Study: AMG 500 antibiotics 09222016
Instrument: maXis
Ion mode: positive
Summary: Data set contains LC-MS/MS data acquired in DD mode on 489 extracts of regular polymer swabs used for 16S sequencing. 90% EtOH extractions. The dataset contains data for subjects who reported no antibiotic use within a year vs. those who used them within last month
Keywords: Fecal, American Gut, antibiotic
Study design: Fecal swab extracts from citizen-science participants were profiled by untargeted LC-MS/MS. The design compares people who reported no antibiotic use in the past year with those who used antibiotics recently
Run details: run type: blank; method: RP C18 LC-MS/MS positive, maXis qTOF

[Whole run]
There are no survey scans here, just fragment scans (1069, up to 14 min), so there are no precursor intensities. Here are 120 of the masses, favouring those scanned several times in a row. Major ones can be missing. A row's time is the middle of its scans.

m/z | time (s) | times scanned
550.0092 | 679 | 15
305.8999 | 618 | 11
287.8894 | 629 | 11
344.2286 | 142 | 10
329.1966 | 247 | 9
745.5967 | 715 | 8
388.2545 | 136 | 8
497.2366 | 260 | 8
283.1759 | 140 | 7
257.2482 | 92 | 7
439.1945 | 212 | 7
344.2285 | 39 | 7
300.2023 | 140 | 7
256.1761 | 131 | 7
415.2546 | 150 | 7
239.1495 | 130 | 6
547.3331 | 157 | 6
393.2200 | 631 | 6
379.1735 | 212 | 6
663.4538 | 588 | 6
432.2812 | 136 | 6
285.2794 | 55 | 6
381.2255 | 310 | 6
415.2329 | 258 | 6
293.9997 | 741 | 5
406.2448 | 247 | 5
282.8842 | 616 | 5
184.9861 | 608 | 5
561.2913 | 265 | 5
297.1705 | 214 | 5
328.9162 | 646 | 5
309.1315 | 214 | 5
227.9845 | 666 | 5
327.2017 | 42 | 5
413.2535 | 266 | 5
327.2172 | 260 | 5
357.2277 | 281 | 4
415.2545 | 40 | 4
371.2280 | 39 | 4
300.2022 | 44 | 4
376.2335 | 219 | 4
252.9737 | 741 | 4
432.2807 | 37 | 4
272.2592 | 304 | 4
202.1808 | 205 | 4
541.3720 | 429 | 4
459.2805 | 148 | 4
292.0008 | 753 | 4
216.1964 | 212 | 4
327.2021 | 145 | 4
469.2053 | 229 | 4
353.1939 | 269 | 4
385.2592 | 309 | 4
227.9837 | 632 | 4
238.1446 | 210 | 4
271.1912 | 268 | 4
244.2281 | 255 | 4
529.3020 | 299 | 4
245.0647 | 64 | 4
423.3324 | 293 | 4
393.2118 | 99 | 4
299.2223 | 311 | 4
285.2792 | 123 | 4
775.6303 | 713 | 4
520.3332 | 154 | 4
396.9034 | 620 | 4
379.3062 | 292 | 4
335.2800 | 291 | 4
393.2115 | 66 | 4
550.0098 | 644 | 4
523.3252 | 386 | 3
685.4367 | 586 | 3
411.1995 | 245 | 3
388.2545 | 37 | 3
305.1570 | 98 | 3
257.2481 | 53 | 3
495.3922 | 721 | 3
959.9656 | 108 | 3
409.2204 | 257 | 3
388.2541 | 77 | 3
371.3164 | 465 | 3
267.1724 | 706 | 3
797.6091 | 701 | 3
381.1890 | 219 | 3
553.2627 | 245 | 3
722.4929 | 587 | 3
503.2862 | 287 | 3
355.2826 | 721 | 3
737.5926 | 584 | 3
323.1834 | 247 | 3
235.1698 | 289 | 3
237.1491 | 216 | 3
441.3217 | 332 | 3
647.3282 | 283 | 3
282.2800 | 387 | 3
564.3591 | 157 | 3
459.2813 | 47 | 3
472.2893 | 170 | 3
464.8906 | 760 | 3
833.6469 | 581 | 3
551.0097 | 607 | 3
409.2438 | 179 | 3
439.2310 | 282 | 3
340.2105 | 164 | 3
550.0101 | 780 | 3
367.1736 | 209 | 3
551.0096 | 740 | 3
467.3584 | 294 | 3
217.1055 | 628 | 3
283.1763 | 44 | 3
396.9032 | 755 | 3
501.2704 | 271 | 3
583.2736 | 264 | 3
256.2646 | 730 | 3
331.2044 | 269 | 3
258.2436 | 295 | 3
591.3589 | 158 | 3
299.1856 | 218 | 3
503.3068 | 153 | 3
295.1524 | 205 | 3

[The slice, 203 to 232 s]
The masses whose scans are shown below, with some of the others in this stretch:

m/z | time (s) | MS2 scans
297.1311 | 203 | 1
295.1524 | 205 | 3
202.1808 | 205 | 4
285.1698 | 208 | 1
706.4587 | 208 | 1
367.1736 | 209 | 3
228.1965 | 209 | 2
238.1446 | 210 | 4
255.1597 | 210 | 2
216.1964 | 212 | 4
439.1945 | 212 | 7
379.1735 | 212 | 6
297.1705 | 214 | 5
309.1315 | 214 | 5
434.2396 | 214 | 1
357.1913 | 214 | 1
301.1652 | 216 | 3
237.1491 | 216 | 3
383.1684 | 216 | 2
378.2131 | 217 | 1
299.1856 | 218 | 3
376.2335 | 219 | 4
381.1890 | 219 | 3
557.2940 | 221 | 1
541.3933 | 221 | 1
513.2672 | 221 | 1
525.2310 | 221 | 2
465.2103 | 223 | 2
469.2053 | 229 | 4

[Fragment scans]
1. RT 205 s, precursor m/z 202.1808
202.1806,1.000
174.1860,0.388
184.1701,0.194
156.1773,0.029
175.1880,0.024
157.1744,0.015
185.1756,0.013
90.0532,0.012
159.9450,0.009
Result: Tentative composition C11H24NO2+. A better scan would help confirm this.
Peak formulas, by exact mass:
202.1806: C11H24NO2+ precursor
184.1701: C11H22NO+ (loss of H2O)
174.1860: C10H24NO+ (loss of CO)

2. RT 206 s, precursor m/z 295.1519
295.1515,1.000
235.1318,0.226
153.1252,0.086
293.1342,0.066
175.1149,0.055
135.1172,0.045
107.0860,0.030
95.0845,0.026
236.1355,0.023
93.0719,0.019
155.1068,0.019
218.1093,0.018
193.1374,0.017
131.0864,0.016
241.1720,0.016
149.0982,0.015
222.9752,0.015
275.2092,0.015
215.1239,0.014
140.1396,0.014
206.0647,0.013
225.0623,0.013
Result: Tentative composition C14H24NaO5+. A better scan would help confirm this.
Structure candidates for C14H24O5 [M+Na]+, most likely first:
CC(=O)OC1CC(C(C)(C)O)C(OC(C)=O)CC1C: 0.06
CC(=O)OCC(C)(OC(C)=O)C1CCC(CO)CC1 (in silico): 0.04
something else: 0.90
Peak formulas, by exact mass:
295.1515: C14H24NaO5+ precursor
155.1068: C9H15O2+ (loss of C5H9NaO3)
153.1252: C8H18NaO+ (loss of C6H6O4)
135.1172: C10H15+ (loss of C4H9NaO5)
131.0864: C10H11+
107.0860: C8H11+ (loss of C6H13NaO5)

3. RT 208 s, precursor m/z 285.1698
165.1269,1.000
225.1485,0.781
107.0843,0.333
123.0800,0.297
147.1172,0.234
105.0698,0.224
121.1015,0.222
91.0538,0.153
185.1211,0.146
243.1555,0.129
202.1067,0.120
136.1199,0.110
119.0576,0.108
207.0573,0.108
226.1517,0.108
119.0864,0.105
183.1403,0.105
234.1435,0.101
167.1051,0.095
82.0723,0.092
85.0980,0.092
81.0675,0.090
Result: C15H25O5+; most likely C15H24O5 as [M+H]+. No structure assigned.
Structure candidates for C15H24O5 [M+H]+, most likely first:
CC(=O)OCCC12OC1(C)CC(OC(C)=O)CC2(C)C: 0.18
CC(=O)OCCC(=O)C1(C)CC(OC(C)=O)CC1(C)C: 0.17
CC(=O)OCC1C2OC(C(C)C2C)C1(C)COC(C)=O: 0.08
C=CCC1OC(COC(C)=O)C(OC(C)=O)C(C)C1C: 0.05
something else: 0.52
Peak formulas, by exact mass:
225.1485: C13H21O3+ (loss of C2H4O2)
165.1269: C11H17O+ (loss of C4H8O4)
147.1172: C11H15+ (loss of C4H10O5)
123.0800: C8H11O+ (loss of C7H14O4)
121.1015: C9H13+ (loss of C6H12O5)
119.0864: C9H11+ (loss of C6H14O5)
105.0698: C8H9+ (loss of C7H16O5)
91.0538: C7H7+ (loss of C8H18O5)

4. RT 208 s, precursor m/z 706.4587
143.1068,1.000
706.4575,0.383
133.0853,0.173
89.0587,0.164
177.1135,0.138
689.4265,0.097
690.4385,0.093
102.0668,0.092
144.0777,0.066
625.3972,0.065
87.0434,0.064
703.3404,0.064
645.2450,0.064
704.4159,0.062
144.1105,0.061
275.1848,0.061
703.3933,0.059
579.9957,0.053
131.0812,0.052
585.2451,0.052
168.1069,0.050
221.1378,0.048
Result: Tentative composition C32H68NO15+.
Peak formulas, by exact mass:
706.4575: C32H68NO15+ precursor
275.1848: C14H27O5+
221.1378: C10H21O5+
143.1068: C8H15O2+
133.0853: C6H13O3+
89.0587: C4H9O2+
87.0434: C4H7O2+

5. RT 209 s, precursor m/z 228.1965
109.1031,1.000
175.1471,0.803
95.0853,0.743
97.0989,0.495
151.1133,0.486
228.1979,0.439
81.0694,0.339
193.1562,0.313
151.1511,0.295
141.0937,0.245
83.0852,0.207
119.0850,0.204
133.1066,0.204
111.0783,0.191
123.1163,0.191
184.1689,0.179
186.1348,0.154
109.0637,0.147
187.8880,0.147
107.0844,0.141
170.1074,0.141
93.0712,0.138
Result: The ion is C13H26NO2+. A better scan would help confirm this.

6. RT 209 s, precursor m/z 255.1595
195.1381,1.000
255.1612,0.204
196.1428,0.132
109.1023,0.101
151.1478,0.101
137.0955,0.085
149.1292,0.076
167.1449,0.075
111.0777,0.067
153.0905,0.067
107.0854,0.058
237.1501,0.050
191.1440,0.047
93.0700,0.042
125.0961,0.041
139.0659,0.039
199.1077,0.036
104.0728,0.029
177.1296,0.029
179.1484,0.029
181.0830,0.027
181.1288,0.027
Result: C14H23O4+; most likely C14H22O4 as [M+H]+. No structure assigned.
Peak formulas, by exact mass:
255.1612: C14H23O4+ precursor
237.1501: C14H21O3+ (loss of H2O)
195.1381: C12H19O2+ (loss of C2H4O2)
191.1440: C13H19O+ (loss of CH2O2 + H2O)
153.0905: C9H13O2+ (loss of C5H10O2)
151.1478: C11H19+ (loss of C3H4O4)
137.0955: C9H13O+ (loss of C5H10O3)
125.0961: C8H13O+ (loss of C6H10O3)
107.0854: C8H11+ (loss of C6H12O4)
93.0700: C7H9+ (loss of C7H14O4)

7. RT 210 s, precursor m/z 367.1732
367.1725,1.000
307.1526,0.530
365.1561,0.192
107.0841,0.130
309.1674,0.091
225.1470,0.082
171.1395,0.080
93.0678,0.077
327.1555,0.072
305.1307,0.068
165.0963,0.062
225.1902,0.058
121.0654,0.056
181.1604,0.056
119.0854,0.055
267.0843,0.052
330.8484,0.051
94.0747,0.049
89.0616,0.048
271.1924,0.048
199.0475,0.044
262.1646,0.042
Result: Tentative composition C17H28NaO7+.
Peak formulas, by exact mass:
367.1725: C17H28NaO7+ precursor
309.1674: C15H26NaO5+ (loss of C2H2O2)
307.1526: C15H24NaO5+ (loss of C2H4O2)
267.0843: C11H16NaO6+ (loss of C6H12O)
225.1470: C11H22NaO3+ (loss of C6H6O4)
121.0654: C8H9O+
119.0854: C9H11+

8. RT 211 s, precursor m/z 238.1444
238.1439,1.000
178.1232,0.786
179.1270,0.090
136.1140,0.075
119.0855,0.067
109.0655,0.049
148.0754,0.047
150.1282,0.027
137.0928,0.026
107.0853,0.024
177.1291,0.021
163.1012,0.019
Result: C13H20NO3+; most likely C13H19NO3 as [M+H]+. No structure assigned.
Peak formulas, by exact mass:
238.1439: C13H20NO3+ precursor
178.1232: C11H16NO+ (loss of C2H4O2)
148.0754: C9H10NO+ (loss of C4H10O2)
119.0855: C9H11+ (loss of C4H9NO3)
109.0655: C7H9O+ (loss of C6H11NO2)

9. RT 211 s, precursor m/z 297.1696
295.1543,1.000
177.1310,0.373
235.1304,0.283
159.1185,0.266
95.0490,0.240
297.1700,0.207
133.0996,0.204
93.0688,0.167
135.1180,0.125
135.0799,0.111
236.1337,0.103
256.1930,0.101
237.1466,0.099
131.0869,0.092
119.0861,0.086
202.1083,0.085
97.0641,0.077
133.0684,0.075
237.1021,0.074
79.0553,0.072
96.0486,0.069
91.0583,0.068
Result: Tentative composition C16H25O5+. A better scan would help confirm this.

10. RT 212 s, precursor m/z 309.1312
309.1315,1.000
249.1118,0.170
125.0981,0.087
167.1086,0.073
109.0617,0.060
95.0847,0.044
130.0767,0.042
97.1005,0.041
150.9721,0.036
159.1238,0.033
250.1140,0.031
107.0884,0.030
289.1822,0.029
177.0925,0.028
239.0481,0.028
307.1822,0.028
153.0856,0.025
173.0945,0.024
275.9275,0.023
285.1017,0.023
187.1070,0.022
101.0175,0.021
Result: Tentative composition C14H22NaO6+.

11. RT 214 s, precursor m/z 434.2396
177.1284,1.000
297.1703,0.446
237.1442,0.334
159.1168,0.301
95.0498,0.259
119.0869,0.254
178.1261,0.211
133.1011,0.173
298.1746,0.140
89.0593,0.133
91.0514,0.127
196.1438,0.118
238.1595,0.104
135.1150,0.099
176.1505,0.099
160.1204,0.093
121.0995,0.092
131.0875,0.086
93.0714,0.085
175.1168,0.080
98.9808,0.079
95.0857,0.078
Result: C20H36NO9+; most likely C20H32O9 as [M+NH4]+. No structure assigned. A better scan would help confirm this.
Peak formulas, by exact mass:
297.1703: C16H25O5+ (loss of C4H11NO4)
238.1595: C17H20N+
177.1284: C12H17O+
159.1168: C12H15+
133.1011: C10H13+
95.0857: C7H11+
95.0498: C6H7O+
89.0593: C4H9O2+

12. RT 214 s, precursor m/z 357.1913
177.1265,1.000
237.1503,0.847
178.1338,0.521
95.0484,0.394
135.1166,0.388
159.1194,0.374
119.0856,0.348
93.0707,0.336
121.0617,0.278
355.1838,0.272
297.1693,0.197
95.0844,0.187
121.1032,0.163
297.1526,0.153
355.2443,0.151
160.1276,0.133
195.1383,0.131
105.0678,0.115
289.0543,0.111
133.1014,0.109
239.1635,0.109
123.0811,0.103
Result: C18H29O7+; most likely C18H28O7 as [M+H]+. No structure assigned.

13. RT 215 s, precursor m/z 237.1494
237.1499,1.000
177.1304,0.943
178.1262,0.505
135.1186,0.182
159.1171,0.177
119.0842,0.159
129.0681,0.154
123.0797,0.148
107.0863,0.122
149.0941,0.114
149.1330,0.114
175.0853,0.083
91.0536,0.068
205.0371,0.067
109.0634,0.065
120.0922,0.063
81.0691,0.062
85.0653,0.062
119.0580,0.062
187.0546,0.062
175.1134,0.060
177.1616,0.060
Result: Tentative composition C14H21O3+. Some main peaks are unassigned, so the spectrum may be mixed.

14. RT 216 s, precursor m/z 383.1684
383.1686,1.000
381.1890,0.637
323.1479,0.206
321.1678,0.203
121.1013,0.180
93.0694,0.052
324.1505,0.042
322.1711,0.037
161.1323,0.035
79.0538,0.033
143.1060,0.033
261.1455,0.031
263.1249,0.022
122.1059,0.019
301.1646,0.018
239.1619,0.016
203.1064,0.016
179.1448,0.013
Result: C17H28NaO8+; most likely C17H28O8 as [M+Na]+. No structure assigned.

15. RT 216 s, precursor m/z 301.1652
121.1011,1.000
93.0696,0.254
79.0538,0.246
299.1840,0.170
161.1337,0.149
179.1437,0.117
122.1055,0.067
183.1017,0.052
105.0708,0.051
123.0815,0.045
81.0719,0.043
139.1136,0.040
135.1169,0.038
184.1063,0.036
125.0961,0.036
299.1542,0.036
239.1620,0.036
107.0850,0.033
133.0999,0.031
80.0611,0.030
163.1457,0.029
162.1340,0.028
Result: C15H25O6+; most likely C15H24O6 as [M+H]+. No structure assigned.
Peak formulas, by exact mass:
183.1017: C10H15O3+ (loss of C5H10O3)
179.1437: C12H19O+ (loss of C3H6O5)
123.0815: C8H11O+ (loss of C7H14O5)
121.1011: C9H13+ (loss of C6H12O6)
105.0708: C8H9+ (loss of C7H16O6)
93.0696: C7H9+
79.0538: C6H7+

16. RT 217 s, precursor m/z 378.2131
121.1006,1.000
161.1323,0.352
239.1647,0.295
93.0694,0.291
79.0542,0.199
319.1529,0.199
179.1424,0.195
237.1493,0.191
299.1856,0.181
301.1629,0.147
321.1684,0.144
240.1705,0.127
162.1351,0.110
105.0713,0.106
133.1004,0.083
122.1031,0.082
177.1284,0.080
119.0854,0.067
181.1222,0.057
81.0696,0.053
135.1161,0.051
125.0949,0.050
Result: Elutes with scan 14, and the two masses fit one molecule, C17H28O8, as [M+Na]+ there and [M+NH4]+ here. The ion is then C17H32NO8+.
Structure candidates for C17H28O8 [M+NH4]+, most likely first:
4,6,8-triacetyloxynonan-2-yl acetate, CC(=O)OC(C)CC(CC(CC(C)OC(C)=O)OC(C)=O)OC(C)=O: 0.21
[5-acetyloxy-3,3-bis(2-acetyloxyethyl)pentyl] acetate, CC(=O)OCCC(CCOC(C)=O)(CCOC(C)=O)CCOC(C)=O: 0.14
[(2R,3R,4R,5S)-3,4,5-triacetyloxynonan-2-yl] acetate, CCCCC(OC(C)=O)C(OC(C)=O)C(OC(C)=O)C(C)OC(C)=O: 0.06
something else: 0.59
Peak formulas, by exact mass:
301.1629: C15H25O6+ (loss of C2H7NO2)
299.1856: C16H27O5+ (loss of CH5NO3)
239.1647: C14H23O3+ (loss of C3H9NO5)
237.1493: C14H21O3+
181.1222: C11H17O2+ (loss of C6H15NO6)
179.1424: C12H19O+ (loss of C5H13NO7)
177.1284: C12H17O+
161.1323: C12H17+
135.1161: C10H15+
133.1004: C10H13+
121.1006: C9H13+
119.0854: C9H11+
93.0694: C7H9+
81.0696: C6H9+
79.0542: C6H7+

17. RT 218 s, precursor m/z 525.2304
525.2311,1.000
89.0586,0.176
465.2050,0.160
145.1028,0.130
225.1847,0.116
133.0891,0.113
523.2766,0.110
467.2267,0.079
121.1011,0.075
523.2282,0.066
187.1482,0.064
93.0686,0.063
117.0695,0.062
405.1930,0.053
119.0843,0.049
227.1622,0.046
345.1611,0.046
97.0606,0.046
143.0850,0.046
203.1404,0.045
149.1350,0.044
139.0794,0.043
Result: Tentative composition C24H38NaO11+. A better scan would help confirm this.

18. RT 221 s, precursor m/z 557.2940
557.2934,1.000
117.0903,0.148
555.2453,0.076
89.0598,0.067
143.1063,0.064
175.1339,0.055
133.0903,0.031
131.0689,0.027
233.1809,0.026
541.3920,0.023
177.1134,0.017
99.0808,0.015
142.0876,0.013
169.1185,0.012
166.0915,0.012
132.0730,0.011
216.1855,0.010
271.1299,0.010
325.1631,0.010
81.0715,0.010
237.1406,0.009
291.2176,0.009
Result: Low-mass fragments fit 99.0808 C6H11O+, 89.0598 C4H9O2+.

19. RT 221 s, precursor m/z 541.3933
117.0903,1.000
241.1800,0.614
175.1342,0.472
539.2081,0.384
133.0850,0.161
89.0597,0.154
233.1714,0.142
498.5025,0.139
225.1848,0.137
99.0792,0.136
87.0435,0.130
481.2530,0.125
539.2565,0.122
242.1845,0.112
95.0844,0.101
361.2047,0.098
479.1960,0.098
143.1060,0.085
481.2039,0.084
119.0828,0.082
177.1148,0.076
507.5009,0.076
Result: [M+H]+ of C27H56O10, probably PPG (9), CC(O)COC(C)COC(C)COC(C)COC(C)COC(C)COC(C)COC(C)COC(C)CO. Class: Organooxygen compounds.
Structure candidates for C27H56O10 [M+H]+, most likely first:
PPG (9), CC(O)COC(C)COC(C)COC(C)COC(C)COC(C)COC(C)COC(C)COC(C)CO: 0.83
something else: 0.17
Peak formulas, by exact mass:
241.1800: C14H25O3+
225.1848: C14H25O2+
143.1060: C8H15O2+
133.0850: C6H13O3+
117.0903: C6H13O2+
89.0597: C4H9O2+ (piece *COC(C)CO)
87.0435: C4H7O2+

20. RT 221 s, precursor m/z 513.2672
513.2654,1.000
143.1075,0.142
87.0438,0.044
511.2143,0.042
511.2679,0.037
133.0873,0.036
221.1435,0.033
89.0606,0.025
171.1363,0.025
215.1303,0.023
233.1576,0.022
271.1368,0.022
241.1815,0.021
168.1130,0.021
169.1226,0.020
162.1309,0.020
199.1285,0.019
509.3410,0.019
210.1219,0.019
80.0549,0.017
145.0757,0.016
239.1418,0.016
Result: Low-mass fragments fit 145.0757 C9H9N2+, 143.1075 C8H15O2+, 89.0606 C4H9O2+, 87.0438 C4H7O2+.

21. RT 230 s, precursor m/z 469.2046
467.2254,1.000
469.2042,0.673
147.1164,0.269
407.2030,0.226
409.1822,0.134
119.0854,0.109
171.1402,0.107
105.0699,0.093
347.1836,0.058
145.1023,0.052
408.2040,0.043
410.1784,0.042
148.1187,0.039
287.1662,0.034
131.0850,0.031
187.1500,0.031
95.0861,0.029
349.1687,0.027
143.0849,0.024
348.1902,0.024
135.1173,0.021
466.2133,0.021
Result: Tentative composition C21H34NaO10+. A better scan would help confirm this.

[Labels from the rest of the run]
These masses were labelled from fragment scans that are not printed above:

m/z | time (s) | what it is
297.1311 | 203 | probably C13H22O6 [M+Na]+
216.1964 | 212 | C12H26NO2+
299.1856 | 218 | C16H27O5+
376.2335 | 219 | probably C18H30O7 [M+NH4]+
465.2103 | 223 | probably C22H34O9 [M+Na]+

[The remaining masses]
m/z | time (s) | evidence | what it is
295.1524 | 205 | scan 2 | tentatively C14H24NaO5+
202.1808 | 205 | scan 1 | tentatively C11H24NO2+
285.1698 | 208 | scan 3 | probably C15H24O5 [M+H]+
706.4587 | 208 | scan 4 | tentatively C32H68NO15+
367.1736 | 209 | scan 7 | tentatively C17H28NaO7+
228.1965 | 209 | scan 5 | probably C13H26NO2+
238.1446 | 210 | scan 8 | probably C13H19NO3 [M+H]+
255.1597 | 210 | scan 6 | probably C14H22O4 [M+H]+
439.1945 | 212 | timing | probably [M+Na]+ of the molecule that gives 434.2396 (C20H32O9)
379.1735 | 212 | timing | probably [M+Na]+ of the molecule that gives 357.1913 (C18H28O7)
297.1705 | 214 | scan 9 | tentatively C16H25O5+
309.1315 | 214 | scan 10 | tentatively C14H22NaO6+
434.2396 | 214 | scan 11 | probably C20H32O9 [M+NH4]+
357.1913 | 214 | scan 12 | probably C18H28O7 [M+H]+
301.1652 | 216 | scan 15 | probably C15H24O6 [M+H]+
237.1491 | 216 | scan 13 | tentatively C14H21O3+ (the spectrum may be mixed)
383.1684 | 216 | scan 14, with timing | probably [M+Na]+ of the molecule that gives 378.2131 (C17H28O8)
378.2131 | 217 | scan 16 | probably C17H28O8 [M+NH4]+
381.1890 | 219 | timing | probably [M+Na]+ of the molecule that gives 376.2335 (C18H30O7)
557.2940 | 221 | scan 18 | unlabelled
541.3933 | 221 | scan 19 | likely PPG (9), C27H56O10 [M+H]+, usually a lab contaminant
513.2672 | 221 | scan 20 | unlabelled
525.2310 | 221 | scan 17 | tentatively C24H38NaO11+
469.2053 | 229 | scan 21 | tentatively C21H34NaO10+

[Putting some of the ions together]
- At 214 s, 2 masses probably come from one molecule, C20H32O9: 434.2396 [M+NH4]+ and 439.1945 [M+Na]+.
- At 214 s, 2 masses probably come from one molecule, C18H28O7: 357.1913 [M+H]+ and 379.1735 [M+Na]+.
- At 217 s, 2 masses probably come from one molecule, C17H28O8: 378.2131 [M+NH4]+ and 383.1684 [M+Na]+.
- At 219 s, 2 masses probably come from one molecule, C18H30O7: 376.2335 [M+NH4]+ and 381.1890 [M+Na]+.